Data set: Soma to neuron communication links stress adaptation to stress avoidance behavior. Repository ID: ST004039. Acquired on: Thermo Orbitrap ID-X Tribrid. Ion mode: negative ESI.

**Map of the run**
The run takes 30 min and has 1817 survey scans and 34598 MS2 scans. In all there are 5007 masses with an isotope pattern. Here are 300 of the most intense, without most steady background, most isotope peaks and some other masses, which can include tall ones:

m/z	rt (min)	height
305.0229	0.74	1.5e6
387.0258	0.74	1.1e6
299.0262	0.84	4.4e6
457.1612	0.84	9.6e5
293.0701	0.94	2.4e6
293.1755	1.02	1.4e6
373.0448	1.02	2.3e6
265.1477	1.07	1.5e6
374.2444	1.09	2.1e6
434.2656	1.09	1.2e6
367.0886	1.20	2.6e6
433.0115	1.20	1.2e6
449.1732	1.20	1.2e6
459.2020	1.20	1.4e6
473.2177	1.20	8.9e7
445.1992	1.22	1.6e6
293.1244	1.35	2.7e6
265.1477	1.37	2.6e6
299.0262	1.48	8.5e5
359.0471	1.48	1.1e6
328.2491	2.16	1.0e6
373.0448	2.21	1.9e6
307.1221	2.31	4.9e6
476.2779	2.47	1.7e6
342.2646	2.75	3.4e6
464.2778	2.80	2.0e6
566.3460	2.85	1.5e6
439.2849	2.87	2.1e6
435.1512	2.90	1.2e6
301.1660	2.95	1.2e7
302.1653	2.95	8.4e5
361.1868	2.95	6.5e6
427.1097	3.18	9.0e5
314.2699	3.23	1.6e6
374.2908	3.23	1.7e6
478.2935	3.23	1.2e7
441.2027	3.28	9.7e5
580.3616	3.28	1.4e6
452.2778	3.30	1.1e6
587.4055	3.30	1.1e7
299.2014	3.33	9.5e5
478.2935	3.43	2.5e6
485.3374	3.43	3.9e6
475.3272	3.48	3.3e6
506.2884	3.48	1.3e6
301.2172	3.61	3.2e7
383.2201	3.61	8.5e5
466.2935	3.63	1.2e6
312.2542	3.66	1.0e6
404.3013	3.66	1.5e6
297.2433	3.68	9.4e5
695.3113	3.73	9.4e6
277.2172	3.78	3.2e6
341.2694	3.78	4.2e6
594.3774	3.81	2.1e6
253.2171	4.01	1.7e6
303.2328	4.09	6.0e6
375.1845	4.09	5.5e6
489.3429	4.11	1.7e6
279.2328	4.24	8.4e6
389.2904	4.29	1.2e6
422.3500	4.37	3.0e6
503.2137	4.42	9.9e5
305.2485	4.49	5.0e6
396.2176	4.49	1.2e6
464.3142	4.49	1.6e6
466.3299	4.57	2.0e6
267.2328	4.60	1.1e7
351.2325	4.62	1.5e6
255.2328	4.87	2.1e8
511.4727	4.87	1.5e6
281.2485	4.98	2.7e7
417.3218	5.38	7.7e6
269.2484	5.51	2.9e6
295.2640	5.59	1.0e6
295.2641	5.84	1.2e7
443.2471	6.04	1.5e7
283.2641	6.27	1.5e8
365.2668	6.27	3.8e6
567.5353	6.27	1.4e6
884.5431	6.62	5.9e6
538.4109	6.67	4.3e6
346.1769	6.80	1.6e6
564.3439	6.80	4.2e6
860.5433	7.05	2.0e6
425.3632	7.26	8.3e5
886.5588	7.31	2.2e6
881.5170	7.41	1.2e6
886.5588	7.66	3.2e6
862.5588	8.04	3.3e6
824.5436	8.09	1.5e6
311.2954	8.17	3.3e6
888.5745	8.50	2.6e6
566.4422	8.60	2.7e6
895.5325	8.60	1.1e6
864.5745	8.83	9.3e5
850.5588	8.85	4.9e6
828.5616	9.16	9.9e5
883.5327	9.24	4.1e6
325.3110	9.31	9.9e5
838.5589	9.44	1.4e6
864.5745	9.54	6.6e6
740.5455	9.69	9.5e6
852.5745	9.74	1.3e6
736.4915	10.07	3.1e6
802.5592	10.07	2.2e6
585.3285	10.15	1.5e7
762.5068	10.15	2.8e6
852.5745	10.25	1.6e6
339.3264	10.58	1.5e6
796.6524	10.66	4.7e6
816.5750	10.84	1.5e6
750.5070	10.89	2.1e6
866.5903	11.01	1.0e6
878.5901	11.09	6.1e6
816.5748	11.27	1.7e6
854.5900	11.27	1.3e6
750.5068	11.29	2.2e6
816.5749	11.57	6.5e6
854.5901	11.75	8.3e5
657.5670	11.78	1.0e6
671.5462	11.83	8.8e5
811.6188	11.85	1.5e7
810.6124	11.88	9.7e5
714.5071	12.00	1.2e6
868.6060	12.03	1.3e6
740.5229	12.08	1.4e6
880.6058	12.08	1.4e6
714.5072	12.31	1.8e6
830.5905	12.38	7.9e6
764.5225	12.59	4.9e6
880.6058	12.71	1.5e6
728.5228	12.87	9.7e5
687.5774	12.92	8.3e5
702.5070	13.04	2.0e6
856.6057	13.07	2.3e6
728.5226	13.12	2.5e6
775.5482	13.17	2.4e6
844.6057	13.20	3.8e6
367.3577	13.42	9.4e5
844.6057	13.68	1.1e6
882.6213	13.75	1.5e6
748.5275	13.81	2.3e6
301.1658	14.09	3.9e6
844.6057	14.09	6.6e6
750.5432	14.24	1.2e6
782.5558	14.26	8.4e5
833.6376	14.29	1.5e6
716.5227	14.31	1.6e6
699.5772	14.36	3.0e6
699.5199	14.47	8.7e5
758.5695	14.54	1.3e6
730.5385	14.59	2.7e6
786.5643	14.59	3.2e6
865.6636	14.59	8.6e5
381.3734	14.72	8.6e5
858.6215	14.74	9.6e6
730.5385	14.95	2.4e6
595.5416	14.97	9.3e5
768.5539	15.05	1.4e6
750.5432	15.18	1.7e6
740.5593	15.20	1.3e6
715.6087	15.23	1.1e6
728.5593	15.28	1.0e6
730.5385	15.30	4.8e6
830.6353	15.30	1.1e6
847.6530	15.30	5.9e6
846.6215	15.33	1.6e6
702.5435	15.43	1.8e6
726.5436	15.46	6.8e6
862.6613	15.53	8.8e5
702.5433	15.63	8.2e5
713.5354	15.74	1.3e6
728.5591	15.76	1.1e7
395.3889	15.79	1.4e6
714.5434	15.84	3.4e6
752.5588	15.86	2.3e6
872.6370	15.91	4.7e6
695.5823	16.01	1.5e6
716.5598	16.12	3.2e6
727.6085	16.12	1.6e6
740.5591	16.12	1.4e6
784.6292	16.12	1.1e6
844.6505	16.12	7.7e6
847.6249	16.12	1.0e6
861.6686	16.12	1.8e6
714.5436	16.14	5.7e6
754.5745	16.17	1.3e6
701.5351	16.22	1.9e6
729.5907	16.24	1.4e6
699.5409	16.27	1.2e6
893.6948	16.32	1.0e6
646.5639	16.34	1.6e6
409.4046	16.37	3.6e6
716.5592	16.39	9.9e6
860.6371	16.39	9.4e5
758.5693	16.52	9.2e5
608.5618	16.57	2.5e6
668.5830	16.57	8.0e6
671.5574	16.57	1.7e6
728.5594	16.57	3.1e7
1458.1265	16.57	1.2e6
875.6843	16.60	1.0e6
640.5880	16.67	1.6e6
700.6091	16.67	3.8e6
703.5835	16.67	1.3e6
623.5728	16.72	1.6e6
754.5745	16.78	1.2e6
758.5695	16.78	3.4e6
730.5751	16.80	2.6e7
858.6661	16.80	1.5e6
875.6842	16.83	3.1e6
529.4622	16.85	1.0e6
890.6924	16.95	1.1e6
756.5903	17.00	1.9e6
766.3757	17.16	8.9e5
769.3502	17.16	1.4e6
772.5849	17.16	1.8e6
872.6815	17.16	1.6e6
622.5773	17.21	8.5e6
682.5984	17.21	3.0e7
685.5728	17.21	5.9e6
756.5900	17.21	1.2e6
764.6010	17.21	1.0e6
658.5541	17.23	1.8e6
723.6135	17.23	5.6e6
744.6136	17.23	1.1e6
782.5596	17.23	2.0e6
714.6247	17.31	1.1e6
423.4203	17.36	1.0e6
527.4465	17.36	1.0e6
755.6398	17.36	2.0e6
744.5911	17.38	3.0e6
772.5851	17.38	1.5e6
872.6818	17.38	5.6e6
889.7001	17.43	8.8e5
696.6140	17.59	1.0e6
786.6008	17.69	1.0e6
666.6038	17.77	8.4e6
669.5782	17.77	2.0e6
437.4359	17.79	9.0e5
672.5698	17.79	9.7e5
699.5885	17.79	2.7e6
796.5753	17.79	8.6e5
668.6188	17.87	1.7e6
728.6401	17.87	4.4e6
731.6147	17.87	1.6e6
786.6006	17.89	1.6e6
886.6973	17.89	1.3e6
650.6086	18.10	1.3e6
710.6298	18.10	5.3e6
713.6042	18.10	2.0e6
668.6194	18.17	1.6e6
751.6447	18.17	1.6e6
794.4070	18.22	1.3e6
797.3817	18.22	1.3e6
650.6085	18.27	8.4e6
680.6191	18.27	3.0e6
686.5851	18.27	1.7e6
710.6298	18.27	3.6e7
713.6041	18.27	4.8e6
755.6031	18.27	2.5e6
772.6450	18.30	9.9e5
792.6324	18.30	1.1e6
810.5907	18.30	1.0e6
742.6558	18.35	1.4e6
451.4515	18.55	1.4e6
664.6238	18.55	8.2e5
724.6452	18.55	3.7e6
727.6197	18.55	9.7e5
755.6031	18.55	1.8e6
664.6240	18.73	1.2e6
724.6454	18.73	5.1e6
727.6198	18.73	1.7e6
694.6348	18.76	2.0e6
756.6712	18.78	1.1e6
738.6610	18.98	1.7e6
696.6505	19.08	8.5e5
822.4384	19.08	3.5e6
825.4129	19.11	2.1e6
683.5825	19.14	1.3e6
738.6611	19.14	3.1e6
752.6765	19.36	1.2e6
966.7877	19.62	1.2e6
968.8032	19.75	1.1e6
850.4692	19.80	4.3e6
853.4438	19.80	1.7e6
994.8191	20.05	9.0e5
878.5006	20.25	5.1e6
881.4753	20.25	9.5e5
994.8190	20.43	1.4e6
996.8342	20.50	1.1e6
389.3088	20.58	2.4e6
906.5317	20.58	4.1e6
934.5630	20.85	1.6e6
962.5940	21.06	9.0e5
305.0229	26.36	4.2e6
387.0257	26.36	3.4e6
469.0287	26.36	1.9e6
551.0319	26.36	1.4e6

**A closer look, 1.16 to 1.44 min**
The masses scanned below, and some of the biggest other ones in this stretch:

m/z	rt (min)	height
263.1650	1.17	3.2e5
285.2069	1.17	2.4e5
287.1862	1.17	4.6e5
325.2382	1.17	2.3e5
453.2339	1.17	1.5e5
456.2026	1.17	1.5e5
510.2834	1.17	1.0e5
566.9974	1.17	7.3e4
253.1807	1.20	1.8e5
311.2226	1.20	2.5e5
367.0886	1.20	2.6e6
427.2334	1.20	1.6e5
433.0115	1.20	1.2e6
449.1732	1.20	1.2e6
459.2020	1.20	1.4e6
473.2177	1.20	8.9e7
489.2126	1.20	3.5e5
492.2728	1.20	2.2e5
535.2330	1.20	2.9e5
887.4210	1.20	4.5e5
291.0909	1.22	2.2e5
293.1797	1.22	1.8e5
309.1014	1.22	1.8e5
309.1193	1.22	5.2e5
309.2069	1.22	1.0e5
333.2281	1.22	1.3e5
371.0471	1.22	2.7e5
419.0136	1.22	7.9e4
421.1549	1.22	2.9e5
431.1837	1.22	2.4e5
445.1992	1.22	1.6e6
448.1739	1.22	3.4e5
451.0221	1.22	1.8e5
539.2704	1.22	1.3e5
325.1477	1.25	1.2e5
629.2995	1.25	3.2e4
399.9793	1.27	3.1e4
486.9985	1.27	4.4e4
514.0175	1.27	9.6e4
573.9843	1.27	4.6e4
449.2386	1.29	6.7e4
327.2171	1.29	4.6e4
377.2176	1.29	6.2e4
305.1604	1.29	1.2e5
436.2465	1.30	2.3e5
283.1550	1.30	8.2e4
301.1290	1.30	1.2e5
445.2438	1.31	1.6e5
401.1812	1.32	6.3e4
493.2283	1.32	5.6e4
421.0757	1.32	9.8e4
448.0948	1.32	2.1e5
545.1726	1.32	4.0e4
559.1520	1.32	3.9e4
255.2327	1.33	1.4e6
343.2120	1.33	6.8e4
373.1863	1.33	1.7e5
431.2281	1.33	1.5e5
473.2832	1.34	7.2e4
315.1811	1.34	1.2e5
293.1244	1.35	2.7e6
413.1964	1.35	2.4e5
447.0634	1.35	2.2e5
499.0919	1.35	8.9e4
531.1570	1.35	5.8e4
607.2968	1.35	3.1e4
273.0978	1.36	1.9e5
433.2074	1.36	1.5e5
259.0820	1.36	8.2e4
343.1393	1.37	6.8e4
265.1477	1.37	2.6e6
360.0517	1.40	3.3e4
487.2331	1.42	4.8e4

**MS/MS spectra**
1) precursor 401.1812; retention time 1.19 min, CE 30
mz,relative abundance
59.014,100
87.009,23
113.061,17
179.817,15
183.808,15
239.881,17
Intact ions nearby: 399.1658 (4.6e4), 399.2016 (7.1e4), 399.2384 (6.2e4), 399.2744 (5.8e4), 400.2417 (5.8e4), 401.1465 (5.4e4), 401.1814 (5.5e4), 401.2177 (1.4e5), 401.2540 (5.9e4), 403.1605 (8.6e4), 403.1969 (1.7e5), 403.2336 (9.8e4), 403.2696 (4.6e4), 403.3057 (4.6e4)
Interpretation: The ion is C19H29O9-.

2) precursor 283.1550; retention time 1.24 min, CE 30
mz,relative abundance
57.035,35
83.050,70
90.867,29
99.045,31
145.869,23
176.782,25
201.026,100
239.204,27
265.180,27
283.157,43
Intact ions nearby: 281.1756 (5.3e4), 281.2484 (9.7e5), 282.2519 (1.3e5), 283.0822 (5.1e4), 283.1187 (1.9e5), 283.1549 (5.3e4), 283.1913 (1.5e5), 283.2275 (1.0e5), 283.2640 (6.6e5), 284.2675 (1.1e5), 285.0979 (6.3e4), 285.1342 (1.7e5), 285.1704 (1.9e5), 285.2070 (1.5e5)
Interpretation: Tentative composition C15H23O5-. This scan alone may not settle the call. The spectrum may be mixed.

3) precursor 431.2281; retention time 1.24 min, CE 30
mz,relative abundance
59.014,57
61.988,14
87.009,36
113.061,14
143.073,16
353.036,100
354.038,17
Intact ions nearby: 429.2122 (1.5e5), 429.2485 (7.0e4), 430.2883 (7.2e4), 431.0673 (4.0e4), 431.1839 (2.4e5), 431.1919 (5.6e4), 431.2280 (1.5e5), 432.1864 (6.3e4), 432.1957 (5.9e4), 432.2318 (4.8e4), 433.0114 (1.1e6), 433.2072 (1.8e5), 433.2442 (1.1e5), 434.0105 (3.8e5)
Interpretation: The ion is C21H35O9-. This scan alone may not settle the call. Some main peaks are unassigned, so the spectrum may be mixed. The spectrum may be mixed.

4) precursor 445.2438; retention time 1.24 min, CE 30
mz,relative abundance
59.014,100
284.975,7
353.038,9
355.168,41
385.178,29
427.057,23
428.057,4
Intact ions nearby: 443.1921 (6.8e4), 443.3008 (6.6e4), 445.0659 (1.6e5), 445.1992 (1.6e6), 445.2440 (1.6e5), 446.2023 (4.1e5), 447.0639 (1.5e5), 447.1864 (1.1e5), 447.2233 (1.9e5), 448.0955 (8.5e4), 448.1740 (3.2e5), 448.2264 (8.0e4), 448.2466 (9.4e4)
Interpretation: Tentative composition C22H37O9-. This ion alone may not settle the call. The spectrum may be mixed.

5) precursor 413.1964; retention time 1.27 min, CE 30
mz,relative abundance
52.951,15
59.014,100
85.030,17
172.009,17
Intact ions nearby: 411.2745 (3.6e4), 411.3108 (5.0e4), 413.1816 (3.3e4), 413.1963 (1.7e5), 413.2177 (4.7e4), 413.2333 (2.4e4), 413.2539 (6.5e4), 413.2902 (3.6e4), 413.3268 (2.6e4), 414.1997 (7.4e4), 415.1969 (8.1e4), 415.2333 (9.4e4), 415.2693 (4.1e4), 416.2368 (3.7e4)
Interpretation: Tentative composition C24H29O6-. The spectrum may be mixed.

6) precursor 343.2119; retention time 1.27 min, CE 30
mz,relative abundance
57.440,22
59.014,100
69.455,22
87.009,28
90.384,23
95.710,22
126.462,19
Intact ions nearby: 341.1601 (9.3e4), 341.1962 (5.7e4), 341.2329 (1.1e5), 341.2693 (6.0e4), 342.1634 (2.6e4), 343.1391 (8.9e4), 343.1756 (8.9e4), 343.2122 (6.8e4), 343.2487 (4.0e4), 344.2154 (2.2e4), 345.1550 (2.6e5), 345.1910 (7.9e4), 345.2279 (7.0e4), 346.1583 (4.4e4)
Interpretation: The ion is C18H31O6-. The spectrum may be mixed.

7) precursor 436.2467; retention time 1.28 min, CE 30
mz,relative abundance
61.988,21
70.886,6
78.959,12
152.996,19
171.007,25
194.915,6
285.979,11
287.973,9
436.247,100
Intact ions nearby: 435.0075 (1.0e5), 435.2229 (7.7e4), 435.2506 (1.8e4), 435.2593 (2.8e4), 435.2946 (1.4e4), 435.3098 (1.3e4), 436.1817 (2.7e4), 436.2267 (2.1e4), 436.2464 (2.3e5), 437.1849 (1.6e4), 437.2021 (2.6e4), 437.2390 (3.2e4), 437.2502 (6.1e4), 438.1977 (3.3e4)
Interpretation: Tentative composition C20H39NO7P-.

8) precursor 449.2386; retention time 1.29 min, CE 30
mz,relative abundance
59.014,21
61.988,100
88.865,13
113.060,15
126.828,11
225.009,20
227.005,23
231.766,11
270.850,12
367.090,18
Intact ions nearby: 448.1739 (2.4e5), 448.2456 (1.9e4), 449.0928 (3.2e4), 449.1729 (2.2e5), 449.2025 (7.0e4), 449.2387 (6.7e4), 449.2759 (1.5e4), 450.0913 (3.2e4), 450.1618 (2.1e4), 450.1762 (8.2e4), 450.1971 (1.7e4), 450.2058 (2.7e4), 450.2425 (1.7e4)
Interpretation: Tentative composition C21H37O10-. This ion alone may not settle the call. Some main peaks are unassigned, so the spectrum may be mixed. The spectrum may be mixed.

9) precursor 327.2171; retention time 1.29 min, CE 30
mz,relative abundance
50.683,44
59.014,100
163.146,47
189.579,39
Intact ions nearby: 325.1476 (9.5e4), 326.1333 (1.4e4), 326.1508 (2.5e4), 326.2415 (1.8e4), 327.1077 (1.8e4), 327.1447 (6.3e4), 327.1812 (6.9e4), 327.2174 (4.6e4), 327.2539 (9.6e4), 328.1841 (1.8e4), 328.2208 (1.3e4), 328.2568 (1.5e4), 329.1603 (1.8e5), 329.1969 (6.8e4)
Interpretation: The ion is C18H31O5-. This scan alone may not settle the call. The spectrum may be mixed.

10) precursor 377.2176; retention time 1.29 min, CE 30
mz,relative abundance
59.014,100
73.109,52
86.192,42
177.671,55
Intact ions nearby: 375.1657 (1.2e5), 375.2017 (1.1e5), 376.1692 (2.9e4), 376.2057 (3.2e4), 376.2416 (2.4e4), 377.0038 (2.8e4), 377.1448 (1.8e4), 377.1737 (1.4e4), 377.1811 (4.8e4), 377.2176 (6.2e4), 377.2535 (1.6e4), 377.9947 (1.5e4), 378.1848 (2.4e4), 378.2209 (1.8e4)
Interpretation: Tentative composition C18H33O8-. This ion alone may not settle the call. Some main peaks are unassigned, so the spectrum may be mixed. The spectrum may be mixed.

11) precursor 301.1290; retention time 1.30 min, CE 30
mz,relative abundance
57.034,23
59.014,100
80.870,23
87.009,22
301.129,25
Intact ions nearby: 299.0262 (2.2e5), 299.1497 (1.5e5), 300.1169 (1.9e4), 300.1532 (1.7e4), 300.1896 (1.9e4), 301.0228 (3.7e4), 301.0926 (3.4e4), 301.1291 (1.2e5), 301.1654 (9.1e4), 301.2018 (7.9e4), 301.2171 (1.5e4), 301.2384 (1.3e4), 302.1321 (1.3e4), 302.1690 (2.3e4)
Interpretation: The ion is C14H21O7-.

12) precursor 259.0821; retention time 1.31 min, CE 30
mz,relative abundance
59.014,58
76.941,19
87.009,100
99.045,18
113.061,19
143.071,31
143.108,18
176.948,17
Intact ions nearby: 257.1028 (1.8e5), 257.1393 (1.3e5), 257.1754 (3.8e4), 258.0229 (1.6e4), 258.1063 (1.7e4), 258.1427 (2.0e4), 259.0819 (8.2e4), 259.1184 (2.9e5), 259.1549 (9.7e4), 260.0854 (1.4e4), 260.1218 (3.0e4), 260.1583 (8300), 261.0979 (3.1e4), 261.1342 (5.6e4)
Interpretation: The ion is C11H15O7-.

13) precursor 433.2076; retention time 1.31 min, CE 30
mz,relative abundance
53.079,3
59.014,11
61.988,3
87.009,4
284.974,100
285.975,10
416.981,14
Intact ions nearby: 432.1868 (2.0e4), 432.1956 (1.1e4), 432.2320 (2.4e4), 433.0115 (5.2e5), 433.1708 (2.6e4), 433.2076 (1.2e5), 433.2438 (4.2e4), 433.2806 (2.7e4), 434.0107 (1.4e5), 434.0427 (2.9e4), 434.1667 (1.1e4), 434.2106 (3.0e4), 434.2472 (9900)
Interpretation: Tentative composition C20H33O10-. This ion alone may not settle the call. Some main peaks are unassigned, so the spectrum may be mixed. The spectrum may be mixed.

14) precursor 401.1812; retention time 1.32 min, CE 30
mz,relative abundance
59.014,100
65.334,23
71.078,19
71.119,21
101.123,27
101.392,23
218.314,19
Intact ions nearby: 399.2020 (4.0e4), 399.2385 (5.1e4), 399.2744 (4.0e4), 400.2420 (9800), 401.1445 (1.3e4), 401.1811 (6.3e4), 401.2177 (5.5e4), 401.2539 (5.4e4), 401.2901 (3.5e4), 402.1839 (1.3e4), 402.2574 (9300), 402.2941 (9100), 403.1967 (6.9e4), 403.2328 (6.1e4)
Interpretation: Tentative composition C19H29O9-. Some main peaks are unassigned, so the spectrum may be mixed. The spectrum may be mixed.

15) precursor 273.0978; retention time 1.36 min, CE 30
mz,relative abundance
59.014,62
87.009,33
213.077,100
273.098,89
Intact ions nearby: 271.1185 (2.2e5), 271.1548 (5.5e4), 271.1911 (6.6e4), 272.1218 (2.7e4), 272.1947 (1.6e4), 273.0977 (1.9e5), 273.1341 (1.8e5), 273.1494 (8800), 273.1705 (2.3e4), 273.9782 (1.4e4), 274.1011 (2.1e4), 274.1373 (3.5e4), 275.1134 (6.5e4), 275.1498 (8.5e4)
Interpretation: The ion is C12H17O7-.

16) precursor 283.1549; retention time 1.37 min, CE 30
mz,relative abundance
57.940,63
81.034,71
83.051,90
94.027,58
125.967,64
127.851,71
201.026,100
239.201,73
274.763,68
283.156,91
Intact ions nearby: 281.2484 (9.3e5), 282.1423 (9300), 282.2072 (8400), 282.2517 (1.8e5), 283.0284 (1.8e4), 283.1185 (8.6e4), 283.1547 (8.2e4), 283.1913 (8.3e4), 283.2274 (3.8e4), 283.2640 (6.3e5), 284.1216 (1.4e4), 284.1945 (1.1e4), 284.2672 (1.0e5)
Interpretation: Tentative composition C15H23O5-. This scan alone may not settle the call. The spectrum may be mixed.

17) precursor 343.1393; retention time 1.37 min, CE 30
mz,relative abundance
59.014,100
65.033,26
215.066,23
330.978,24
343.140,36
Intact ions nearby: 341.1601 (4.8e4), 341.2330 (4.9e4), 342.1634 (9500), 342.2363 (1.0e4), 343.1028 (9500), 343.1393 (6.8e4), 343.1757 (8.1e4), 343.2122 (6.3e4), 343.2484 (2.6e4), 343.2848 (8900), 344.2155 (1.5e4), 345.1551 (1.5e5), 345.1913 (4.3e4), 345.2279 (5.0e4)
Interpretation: Tentative composition C16H23O8-. The spectrum may be mixed.

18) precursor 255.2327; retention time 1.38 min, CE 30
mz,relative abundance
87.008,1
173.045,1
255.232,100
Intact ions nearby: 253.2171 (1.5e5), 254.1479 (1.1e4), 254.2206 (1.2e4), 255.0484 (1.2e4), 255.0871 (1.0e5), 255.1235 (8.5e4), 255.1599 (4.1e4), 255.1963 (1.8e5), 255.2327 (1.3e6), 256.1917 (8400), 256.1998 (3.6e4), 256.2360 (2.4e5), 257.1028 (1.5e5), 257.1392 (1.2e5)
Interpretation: Tentative composition C16H31O2-. This scan alone may not settle the call.

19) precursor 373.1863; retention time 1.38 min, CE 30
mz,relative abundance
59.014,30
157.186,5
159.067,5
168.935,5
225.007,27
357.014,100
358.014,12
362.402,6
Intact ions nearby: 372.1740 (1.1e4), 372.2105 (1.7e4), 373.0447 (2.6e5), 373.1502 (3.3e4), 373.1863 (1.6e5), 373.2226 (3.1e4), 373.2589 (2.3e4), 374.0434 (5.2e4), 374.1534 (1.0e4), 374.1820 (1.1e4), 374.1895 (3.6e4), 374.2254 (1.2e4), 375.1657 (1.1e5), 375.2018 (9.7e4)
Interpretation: The ion is C18H29O8-. This scan alone may not settle the call. Some main peaks are unassigned, so the spectrum may be mixed. The spectrum may be mixed.

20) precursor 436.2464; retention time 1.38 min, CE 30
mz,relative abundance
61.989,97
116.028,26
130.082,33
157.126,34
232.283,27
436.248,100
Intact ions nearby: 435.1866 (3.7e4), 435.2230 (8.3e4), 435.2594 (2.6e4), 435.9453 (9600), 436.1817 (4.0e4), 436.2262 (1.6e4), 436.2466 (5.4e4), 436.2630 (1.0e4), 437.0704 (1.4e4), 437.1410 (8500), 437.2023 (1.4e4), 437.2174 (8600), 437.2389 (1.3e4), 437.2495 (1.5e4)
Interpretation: Tentative composition C20H39NO7P-. This scan alone may not settle the call. The spectrum may be mixed.

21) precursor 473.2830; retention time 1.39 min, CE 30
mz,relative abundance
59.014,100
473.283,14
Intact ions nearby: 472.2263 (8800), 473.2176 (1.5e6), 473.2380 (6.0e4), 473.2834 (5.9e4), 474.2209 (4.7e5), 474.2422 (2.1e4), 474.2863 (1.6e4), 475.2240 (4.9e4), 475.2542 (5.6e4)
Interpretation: Ranked ion formulas (unconfirmed): C27H41N2O3S- 0.10. The spectrum may be mixed.

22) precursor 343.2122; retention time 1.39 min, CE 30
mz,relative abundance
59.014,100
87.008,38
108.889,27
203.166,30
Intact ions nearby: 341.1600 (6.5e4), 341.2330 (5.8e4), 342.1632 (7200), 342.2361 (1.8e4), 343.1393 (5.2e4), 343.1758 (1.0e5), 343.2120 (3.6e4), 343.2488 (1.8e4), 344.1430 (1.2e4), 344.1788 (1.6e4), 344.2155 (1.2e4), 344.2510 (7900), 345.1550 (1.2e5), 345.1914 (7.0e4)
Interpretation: The ion is C18H31O6-.

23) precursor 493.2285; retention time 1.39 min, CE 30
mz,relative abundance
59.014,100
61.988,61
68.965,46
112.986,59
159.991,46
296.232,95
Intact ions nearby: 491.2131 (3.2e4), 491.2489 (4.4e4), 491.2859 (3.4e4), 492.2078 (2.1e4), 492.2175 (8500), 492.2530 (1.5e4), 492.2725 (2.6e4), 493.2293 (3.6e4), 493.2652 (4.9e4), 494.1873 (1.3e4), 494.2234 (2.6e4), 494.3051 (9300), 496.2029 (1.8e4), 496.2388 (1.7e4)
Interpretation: Tentative composition C22H37O12-. This ion alone may not settle the call. Some main peaks are unassigned, so the spectrum may be mixed. The spectrum may be mixed.

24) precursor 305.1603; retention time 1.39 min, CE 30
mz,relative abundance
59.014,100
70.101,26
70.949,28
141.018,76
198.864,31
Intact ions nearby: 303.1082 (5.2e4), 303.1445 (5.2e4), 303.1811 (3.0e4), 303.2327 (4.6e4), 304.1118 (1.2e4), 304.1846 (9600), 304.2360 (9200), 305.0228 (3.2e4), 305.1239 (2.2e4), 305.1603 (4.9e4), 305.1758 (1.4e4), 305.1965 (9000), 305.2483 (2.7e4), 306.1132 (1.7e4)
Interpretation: Tentative composition C14H25O7-. This scan alone may not settle the call. The spectrum may be mixed.

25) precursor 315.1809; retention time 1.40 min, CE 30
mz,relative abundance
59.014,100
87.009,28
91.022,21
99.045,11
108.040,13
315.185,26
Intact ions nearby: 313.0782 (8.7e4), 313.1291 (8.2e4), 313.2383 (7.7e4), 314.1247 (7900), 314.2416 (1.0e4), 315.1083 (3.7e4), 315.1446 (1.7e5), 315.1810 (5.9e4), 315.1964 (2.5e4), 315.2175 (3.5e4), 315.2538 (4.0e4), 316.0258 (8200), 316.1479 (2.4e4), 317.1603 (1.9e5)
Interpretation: The ion is C16H27O6-.

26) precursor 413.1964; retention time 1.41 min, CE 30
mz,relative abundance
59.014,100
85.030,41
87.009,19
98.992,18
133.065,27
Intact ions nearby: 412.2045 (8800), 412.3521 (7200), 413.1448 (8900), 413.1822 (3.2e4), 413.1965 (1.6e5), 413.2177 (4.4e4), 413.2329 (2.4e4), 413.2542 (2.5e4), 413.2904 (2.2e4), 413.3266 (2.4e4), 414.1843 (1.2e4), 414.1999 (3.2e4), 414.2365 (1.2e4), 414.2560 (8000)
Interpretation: Tentative composition C24H29O6-. This scan alone may not settle the call. The spectrum may be mixed.

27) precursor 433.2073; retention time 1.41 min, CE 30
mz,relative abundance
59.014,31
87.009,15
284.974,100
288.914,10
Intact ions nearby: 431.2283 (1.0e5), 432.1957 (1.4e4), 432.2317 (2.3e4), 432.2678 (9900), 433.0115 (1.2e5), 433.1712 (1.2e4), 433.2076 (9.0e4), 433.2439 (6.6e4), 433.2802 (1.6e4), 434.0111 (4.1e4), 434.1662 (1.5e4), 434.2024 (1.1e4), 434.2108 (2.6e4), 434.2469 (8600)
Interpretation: Tentative composition C20H33O10-. This scan alone may not settle the call. Some main peaks are unassigned, so the spectrum may be mixed. The spectrum may be mixed.

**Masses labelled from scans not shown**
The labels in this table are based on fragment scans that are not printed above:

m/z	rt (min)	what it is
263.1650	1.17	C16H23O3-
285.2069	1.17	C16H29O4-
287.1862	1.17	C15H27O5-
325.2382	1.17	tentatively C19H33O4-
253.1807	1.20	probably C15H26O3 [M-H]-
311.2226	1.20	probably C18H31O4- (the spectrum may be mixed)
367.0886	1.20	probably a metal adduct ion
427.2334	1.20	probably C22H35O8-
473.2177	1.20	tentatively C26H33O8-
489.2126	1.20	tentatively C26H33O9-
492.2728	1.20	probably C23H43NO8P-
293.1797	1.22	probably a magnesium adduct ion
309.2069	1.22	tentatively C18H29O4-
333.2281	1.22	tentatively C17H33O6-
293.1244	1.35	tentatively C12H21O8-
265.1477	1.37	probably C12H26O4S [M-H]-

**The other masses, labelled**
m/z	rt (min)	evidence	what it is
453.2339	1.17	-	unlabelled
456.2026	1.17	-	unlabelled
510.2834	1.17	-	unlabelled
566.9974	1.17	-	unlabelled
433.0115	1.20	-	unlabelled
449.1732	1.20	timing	probably [M+Cl]- of the molecule that gives 473.2177 (tentatively C24H30O6)
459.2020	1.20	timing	probably [M+HCOO]- of the molecule that gives 473.2177 (tentatively C24H30O6)
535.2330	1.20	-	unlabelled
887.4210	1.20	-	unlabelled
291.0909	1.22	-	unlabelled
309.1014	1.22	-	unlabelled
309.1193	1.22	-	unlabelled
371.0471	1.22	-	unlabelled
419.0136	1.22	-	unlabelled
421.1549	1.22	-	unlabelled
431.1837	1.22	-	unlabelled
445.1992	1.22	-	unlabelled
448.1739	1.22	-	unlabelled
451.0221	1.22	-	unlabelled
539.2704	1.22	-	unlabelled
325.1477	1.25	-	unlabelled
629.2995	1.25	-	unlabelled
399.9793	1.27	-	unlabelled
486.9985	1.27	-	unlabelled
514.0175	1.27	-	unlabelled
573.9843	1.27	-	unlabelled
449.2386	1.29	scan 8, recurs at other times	tentatively C21H37O10- (the spectrum may be mixed) (perhaps background, or a peak's tail)
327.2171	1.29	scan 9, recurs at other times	probably C18H31O5- (the spectrum may be mixed) (perhaps background, or a peak's tail)
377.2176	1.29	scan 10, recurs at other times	tentatively C18H33O8- (the spectrum may be mixed) (perhaps background, or a peak's tail)
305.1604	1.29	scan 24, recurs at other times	tentatively C14H25O7- (the spectrum may be mixed) (perhaps background, or a peak's tail)
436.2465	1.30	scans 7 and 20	tentatively C20H39NO7P-
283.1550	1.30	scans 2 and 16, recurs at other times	tentatively C15H23O5- (the spectrum may be mixed) (perhaps background, or a peak's tail)
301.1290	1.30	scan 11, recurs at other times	C14H21O7- (perhaps background, or a peak's tail)
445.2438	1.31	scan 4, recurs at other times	tentatively C22H37O9- (the spectrum may be mixed) (perhaps background, or a peak's tail)
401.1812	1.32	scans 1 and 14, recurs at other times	C19H29O9- (perhaps background, or a peak's tail)
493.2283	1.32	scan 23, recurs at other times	tentatively C22H37O12- (the spectrum may be mixed) (perhaps background, or a peak's tail)
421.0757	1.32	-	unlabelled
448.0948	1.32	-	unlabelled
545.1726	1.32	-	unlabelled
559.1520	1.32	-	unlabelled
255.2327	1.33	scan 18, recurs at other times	tentatively C16H31O2- (perhaps background, or a peak's tail)
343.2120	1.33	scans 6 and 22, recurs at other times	C18H31O6- (the spectrum may be mixed) (perhaps background, or a peak's tail)
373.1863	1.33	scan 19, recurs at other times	probably C18H29O8- (the spectrum may be mixed) (perhaps background, or a peak's tail)
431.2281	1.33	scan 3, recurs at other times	probably C21H35O9- (the spectrum may be mixed) (perhaps background, or a peak's tail)
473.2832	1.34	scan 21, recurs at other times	unlabelled (perhaps background, or a peak's tail)
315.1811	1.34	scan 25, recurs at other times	C16H27O6- (perhaps background, or a peak's tail)
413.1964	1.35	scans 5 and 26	tentatively C24H29O6- (the spectrum may be mixed)
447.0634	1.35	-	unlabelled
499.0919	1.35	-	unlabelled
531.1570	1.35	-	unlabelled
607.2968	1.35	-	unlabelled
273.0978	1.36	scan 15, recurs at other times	C12H17O7- (perhaps background, or a peak's tail)
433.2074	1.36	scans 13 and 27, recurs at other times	tentatively C20H33O10- (the spectrum may be mixed) (perhaps background, or a peak's tail)
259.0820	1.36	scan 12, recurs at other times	C11H15O7- (perhaps background, or a peak's tail)
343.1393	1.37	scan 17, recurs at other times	tentatively C16H23O8- (the spectrum may be mixed) (perhaps background, or a peak's tail)
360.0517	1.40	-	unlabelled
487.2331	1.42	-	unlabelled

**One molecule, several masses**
- At 1.20 min, 3 masses probably come from one molecule, C24H30O6: 473.2177 [M+CH3COO]-, 459.2020 [M+HCOO]- and 449.1732 [M+Cl]-.